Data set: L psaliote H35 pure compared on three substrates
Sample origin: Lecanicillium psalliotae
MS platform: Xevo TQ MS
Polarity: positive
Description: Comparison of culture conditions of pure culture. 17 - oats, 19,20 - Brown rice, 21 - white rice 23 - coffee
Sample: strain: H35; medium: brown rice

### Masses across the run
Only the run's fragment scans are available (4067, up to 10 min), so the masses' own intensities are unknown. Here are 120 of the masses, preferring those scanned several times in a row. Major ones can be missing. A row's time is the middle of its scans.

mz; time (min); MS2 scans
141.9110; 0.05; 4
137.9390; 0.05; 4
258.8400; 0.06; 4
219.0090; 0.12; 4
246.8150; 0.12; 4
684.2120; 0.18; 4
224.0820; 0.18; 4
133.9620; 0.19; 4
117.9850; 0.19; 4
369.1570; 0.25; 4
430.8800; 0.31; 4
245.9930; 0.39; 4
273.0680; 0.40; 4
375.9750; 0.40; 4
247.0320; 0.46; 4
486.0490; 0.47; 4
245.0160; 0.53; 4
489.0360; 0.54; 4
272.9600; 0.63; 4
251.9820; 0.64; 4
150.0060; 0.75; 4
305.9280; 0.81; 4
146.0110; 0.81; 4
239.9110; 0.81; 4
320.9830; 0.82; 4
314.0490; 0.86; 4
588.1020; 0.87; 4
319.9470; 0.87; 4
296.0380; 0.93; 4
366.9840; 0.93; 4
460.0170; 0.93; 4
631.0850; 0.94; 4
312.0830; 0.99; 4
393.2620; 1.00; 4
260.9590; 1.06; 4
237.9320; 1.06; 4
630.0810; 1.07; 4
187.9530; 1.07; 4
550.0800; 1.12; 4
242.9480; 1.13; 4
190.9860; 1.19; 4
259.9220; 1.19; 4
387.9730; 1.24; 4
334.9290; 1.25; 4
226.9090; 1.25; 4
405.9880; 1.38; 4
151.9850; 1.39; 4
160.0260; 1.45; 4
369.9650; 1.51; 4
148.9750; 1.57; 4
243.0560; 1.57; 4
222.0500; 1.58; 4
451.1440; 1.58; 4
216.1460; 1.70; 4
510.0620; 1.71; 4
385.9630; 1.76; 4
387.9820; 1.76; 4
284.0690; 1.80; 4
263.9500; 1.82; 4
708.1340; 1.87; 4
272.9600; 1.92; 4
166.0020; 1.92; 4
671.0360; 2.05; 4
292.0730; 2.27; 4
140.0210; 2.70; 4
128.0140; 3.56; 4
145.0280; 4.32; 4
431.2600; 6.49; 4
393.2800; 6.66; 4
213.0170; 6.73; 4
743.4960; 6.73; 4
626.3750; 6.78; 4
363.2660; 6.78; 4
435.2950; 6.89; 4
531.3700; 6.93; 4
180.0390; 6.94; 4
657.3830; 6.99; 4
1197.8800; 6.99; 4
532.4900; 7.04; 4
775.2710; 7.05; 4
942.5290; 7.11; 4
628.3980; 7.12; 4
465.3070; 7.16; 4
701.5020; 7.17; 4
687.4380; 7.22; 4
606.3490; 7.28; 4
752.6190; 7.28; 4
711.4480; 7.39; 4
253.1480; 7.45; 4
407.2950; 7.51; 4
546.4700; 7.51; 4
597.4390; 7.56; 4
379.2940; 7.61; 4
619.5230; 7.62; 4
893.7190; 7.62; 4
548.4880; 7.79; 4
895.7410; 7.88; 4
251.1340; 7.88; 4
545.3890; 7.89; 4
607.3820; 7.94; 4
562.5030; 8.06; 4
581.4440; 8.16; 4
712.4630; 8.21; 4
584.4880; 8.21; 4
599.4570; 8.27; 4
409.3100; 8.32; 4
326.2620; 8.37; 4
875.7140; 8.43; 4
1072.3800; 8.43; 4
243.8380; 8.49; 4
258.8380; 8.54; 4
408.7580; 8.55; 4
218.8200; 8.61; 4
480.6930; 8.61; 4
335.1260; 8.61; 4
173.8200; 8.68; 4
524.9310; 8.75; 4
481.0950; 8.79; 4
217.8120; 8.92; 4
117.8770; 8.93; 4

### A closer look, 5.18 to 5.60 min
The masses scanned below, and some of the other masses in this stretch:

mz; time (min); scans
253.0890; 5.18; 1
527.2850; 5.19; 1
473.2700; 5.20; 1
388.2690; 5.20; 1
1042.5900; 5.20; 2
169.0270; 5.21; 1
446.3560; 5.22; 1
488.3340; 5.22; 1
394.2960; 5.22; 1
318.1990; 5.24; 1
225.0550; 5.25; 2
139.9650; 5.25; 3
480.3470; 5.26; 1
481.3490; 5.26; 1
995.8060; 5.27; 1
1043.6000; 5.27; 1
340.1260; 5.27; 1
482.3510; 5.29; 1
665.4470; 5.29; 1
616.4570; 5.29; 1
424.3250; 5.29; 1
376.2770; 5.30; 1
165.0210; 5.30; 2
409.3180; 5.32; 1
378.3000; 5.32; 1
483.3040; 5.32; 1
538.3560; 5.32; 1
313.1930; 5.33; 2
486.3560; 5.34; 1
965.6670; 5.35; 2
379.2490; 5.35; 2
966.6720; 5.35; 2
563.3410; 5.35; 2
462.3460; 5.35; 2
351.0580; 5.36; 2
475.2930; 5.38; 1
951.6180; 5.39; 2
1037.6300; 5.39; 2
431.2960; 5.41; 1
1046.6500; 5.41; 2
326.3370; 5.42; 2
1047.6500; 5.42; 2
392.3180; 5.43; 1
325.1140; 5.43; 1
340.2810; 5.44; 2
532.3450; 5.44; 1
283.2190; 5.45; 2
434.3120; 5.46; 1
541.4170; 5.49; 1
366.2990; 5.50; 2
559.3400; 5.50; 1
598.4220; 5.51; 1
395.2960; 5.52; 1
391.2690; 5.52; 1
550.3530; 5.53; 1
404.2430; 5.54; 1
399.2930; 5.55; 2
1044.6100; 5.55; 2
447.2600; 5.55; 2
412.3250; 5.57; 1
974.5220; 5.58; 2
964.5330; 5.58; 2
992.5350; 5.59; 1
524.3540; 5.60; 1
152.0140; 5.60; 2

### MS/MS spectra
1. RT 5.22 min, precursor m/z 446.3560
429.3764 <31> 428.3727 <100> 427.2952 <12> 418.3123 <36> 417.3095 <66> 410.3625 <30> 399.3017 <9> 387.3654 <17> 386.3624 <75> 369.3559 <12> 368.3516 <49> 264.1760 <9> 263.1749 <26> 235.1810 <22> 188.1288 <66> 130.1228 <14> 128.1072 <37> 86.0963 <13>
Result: By mass alone: 130.1228 C7H16NO+, 128.1072 C7H14NO+, 86.0963 C5H12N+.

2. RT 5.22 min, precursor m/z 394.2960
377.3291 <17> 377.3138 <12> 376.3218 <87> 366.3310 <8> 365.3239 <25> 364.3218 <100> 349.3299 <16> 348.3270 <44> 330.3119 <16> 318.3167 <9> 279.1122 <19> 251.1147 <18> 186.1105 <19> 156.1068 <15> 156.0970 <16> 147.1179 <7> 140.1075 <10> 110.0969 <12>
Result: Ion formula probably C23H40NO4+.

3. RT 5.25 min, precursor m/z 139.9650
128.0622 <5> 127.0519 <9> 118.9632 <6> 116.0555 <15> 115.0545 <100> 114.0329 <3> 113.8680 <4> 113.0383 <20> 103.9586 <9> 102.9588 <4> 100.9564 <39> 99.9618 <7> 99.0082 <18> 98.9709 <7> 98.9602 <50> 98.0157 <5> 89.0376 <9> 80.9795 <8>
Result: Unknown.

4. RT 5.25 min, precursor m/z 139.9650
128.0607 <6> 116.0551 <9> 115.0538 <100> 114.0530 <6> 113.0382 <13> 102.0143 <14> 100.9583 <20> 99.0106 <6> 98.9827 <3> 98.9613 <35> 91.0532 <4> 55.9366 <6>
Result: Unassigned.

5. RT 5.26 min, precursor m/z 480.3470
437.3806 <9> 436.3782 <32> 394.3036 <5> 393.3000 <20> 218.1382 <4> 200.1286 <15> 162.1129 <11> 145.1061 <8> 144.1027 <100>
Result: By mass alone: 162.1129 C7H16NO3+, 144.1027 C7H14NO2+.

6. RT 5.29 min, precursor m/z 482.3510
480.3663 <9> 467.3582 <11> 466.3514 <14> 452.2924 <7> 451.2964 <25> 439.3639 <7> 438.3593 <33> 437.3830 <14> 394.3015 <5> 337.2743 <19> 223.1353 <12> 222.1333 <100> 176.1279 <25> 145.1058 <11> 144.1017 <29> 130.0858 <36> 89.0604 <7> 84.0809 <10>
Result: By mass alone: 89.0604 C4H9O2+, 84.0809 C5H10N+.

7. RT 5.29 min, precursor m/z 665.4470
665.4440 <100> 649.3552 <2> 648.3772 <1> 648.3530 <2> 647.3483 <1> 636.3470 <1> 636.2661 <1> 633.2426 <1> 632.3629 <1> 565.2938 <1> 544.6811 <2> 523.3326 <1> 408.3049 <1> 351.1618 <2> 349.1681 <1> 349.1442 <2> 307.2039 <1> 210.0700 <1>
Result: Ion formula C32H66NaO12+; adduct and structure open. This ion alone may not settle the call.

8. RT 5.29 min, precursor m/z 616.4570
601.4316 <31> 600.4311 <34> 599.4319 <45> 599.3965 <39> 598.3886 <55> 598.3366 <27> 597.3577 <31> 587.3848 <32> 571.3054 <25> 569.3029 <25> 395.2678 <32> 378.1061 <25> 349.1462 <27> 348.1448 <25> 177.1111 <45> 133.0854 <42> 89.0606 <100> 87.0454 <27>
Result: Precursor loses NH3 to 599.4319. By mass alone: 89.0606 C4H9O2+.

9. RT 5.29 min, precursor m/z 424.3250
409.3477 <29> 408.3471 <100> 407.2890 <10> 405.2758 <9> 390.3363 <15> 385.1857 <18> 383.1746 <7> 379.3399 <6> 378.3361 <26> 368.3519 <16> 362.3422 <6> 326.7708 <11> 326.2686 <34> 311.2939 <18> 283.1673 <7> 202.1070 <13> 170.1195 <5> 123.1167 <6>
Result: Precursor loses H2S to 390.3363. By mass alone: 123.1167 C9H15+.

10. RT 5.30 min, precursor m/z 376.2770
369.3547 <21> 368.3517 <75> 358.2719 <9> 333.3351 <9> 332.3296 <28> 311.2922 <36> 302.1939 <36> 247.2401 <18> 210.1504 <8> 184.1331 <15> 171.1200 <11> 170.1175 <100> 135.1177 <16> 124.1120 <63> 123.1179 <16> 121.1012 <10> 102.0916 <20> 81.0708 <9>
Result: By mass alone: 135.1177 C10H15+, 124.1120 C8H14N+, 121.1012 C9H13+, 102.0916 C5H12NO+.

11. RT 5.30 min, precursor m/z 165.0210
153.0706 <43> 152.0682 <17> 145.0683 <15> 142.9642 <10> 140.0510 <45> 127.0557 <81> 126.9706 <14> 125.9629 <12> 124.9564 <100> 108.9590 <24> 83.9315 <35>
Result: Reads as inorganic or metal-containing ion.

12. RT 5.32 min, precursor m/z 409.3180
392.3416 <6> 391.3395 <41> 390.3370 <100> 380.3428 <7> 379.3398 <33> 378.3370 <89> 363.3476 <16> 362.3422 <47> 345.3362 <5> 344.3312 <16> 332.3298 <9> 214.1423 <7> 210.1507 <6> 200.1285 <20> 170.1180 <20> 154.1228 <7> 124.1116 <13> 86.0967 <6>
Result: By mass alone: 170.1180 C9H16NO2+, 154.1228 C9H16NO+, 124.1116 C8H14N+, 86.0967 C5H12N+.

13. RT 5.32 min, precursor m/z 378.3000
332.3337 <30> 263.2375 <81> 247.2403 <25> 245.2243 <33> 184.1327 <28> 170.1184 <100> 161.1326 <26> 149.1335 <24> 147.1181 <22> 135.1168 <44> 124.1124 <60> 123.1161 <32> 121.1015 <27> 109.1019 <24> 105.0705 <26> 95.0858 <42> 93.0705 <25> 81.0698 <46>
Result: Ion formula probably C23H40NO3+.
Peaks: 81.0698: C6H9+; 93.0705: C7H9+; 95.0858: C7H11+; 105.0705: C8H9+; 109.1019: C8H13+; 121.1015: C9H13+; 123.1161: C9H15+; 124.1124: C8H14N+; 135.1168: C10H15+; 147.1181: C11H15+; 149.1335: C11H17+; 161.1326: C12H17+; 170.1184: C9H16NO2+; 184.1327: C10H18NO2+; 263.2375: C18H31O+

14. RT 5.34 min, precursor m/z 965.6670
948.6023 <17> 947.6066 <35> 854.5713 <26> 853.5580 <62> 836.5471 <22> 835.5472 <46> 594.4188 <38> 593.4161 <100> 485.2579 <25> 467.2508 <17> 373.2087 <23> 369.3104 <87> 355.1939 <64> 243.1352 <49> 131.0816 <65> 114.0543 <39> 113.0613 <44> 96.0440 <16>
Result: By mass alone: 131.0816 C5H11N2O2+.

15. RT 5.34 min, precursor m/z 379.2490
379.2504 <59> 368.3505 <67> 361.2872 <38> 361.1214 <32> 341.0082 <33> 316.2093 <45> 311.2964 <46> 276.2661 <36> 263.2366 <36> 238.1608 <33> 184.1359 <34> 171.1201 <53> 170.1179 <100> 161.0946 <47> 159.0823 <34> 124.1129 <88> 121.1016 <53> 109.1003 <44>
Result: Ion formula probably C22H35O5+.

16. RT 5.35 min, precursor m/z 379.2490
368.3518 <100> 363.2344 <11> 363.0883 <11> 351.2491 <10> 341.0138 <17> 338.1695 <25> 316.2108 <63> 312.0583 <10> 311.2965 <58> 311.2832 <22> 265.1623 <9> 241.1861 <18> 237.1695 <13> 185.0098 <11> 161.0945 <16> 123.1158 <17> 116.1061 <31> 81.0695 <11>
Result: Reads as siloxane background ion. A better scan would help confirm this.

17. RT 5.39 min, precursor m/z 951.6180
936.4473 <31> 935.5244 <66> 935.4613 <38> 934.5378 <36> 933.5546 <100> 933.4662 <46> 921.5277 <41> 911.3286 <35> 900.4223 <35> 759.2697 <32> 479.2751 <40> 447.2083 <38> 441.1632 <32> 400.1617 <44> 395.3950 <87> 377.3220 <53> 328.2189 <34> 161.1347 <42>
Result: Ion formula probably C54H88NaO12+.

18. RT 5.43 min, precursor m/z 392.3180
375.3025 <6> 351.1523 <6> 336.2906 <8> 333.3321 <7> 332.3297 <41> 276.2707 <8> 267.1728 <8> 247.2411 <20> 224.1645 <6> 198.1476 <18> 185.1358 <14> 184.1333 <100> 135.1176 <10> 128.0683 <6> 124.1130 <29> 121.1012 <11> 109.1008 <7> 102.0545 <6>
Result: Ion formula probably C24H42NO3+.
Peaks: 102.0545: C4H8NO2+; 109.1008: C8H13+; 121.1012: C9H13+; 124.1130: C8H14N+; 135.1176: C10H15+; 184.1333: C10H18NO2+; 224.1645: C13H22NO2+; 336.2906: C21H38NO2+ loss of C3H4O

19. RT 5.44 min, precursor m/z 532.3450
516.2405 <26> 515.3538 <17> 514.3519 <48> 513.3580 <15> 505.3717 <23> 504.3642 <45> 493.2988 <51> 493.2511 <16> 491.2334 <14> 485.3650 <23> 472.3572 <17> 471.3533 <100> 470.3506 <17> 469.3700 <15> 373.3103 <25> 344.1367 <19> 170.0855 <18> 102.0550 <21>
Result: By mass alone: 102.0550 C4H8NO2+.

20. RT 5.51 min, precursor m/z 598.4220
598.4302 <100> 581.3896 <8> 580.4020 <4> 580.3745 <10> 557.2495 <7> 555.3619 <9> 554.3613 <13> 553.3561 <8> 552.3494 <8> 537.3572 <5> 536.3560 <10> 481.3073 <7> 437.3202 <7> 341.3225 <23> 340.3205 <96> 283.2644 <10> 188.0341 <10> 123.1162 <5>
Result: Candidate ion formulas, none certain: C33H61NO6P+, score 0.10.

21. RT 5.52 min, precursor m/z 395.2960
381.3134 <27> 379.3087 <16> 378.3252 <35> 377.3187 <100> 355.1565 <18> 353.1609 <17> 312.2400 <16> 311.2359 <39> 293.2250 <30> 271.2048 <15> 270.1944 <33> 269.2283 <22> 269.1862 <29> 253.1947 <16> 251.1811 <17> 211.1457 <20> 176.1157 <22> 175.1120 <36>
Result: Ion formula probably C27H39O2+.

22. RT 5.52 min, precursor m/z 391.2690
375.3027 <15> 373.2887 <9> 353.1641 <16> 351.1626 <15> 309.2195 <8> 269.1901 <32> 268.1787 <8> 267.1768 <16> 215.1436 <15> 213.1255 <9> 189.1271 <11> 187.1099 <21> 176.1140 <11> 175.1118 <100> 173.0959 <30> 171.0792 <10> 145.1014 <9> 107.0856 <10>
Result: By mass alone: 145.1014 C11H13+, 107.0856 C8H11+.

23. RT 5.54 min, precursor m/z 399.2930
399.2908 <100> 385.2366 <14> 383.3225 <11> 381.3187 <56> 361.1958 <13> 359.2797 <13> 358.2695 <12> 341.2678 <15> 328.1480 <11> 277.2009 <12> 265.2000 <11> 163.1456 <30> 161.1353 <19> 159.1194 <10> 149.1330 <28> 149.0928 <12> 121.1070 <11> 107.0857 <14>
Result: By mass alone: 149.1330 C11H17+, 149.0928 C5H13N2O3+, 107.0857 C8H11+.

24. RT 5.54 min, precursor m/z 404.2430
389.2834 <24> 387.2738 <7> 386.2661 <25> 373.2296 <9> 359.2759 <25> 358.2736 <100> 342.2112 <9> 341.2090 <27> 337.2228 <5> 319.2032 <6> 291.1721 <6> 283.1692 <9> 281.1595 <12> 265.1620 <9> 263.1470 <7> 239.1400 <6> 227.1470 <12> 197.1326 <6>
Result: Unknown.

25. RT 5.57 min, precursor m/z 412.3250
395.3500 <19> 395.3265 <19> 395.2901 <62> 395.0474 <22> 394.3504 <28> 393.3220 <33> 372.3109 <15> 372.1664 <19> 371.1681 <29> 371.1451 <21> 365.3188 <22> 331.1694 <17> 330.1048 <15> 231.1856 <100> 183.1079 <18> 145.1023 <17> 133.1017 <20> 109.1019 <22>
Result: By mass alone: 133.1017 C10H13+, 109.1019 C8H13+.

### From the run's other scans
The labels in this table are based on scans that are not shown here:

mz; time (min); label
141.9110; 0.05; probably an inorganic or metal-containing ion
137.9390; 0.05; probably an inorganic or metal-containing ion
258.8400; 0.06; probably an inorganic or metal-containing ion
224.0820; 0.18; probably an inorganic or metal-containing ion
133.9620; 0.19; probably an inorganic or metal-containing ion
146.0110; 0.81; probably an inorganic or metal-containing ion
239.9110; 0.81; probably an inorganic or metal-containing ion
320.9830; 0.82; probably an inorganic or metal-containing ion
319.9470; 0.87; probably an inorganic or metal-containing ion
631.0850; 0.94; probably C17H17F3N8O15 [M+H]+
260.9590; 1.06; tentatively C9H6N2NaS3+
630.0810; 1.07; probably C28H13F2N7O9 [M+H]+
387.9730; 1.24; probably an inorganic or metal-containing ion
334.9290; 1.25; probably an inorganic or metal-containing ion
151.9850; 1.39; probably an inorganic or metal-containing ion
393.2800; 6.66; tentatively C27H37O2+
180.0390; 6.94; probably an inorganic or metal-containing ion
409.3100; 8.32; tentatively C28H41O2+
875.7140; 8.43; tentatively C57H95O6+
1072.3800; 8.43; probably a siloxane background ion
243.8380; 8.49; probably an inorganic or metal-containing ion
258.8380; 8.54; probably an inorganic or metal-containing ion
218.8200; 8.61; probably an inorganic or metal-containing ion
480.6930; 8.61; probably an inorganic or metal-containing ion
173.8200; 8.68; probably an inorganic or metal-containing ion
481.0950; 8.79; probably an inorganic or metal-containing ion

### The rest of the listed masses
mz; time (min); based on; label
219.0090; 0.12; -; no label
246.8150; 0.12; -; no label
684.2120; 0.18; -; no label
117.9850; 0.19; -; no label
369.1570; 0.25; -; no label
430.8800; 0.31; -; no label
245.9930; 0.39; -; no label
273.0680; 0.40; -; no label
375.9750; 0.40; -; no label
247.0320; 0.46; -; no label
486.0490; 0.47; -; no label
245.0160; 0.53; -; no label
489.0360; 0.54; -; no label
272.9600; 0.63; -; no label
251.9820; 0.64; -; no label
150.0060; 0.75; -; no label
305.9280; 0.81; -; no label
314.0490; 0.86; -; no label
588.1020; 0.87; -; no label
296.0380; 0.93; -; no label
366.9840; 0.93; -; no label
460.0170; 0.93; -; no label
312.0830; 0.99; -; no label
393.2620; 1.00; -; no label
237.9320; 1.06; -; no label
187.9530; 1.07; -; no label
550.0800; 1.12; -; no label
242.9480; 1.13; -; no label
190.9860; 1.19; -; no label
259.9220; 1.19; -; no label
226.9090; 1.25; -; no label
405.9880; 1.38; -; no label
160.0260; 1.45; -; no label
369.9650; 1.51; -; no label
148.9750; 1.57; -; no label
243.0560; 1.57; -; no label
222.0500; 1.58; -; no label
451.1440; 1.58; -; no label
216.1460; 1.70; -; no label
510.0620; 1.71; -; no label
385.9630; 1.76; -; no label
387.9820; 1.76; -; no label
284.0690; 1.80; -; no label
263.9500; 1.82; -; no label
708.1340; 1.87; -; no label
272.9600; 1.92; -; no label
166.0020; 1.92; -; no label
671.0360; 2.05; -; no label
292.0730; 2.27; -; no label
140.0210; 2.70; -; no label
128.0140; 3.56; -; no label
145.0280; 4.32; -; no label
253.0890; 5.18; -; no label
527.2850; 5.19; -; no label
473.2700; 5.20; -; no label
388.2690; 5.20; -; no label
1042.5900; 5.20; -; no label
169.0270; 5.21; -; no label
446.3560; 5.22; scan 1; no label
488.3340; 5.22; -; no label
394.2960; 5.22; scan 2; tentatively C23H40NO4+
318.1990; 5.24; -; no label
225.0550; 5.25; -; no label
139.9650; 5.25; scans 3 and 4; no label
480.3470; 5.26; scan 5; no label
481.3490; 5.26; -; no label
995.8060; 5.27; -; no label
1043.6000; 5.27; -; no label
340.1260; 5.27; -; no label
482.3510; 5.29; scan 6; no label
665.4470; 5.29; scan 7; probably C32H66NaO12+
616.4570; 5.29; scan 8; no label
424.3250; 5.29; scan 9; no label
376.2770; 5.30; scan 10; no label
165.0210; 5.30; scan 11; probably an inorganic or metal-containing ion
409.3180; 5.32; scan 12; no label
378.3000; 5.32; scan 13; tentatively C23H40NO3+
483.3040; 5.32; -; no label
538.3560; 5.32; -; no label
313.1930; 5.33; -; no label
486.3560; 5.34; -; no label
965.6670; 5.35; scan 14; no label
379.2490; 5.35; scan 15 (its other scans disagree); tentatively C22H35O5+
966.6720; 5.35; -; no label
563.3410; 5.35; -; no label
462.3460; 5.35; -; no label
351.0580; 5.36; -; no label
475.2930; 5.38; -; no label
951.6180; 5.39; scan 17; tentatively C54H88NaO12+
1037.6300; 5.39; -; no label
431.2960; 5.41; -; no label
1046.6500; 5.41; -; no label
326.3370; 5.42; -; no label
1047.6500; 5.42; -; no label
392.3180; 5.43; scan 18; tentatively C24H42NO3+
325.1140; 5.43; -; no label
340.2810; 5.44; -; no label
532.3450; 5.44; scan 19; no label
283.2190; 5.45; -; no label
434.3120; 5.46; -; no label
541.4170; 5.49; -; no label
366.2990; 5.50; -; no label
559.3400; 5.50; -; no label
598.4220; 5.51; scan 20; no label
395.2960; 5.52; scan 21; tentatively C27H39O2+
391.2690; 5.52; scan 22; no label
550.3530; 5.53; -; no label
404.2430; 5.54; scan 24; no label
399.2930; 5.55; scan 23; no label
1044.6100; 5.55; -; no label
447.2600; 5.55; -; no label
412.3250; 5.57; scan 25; no label
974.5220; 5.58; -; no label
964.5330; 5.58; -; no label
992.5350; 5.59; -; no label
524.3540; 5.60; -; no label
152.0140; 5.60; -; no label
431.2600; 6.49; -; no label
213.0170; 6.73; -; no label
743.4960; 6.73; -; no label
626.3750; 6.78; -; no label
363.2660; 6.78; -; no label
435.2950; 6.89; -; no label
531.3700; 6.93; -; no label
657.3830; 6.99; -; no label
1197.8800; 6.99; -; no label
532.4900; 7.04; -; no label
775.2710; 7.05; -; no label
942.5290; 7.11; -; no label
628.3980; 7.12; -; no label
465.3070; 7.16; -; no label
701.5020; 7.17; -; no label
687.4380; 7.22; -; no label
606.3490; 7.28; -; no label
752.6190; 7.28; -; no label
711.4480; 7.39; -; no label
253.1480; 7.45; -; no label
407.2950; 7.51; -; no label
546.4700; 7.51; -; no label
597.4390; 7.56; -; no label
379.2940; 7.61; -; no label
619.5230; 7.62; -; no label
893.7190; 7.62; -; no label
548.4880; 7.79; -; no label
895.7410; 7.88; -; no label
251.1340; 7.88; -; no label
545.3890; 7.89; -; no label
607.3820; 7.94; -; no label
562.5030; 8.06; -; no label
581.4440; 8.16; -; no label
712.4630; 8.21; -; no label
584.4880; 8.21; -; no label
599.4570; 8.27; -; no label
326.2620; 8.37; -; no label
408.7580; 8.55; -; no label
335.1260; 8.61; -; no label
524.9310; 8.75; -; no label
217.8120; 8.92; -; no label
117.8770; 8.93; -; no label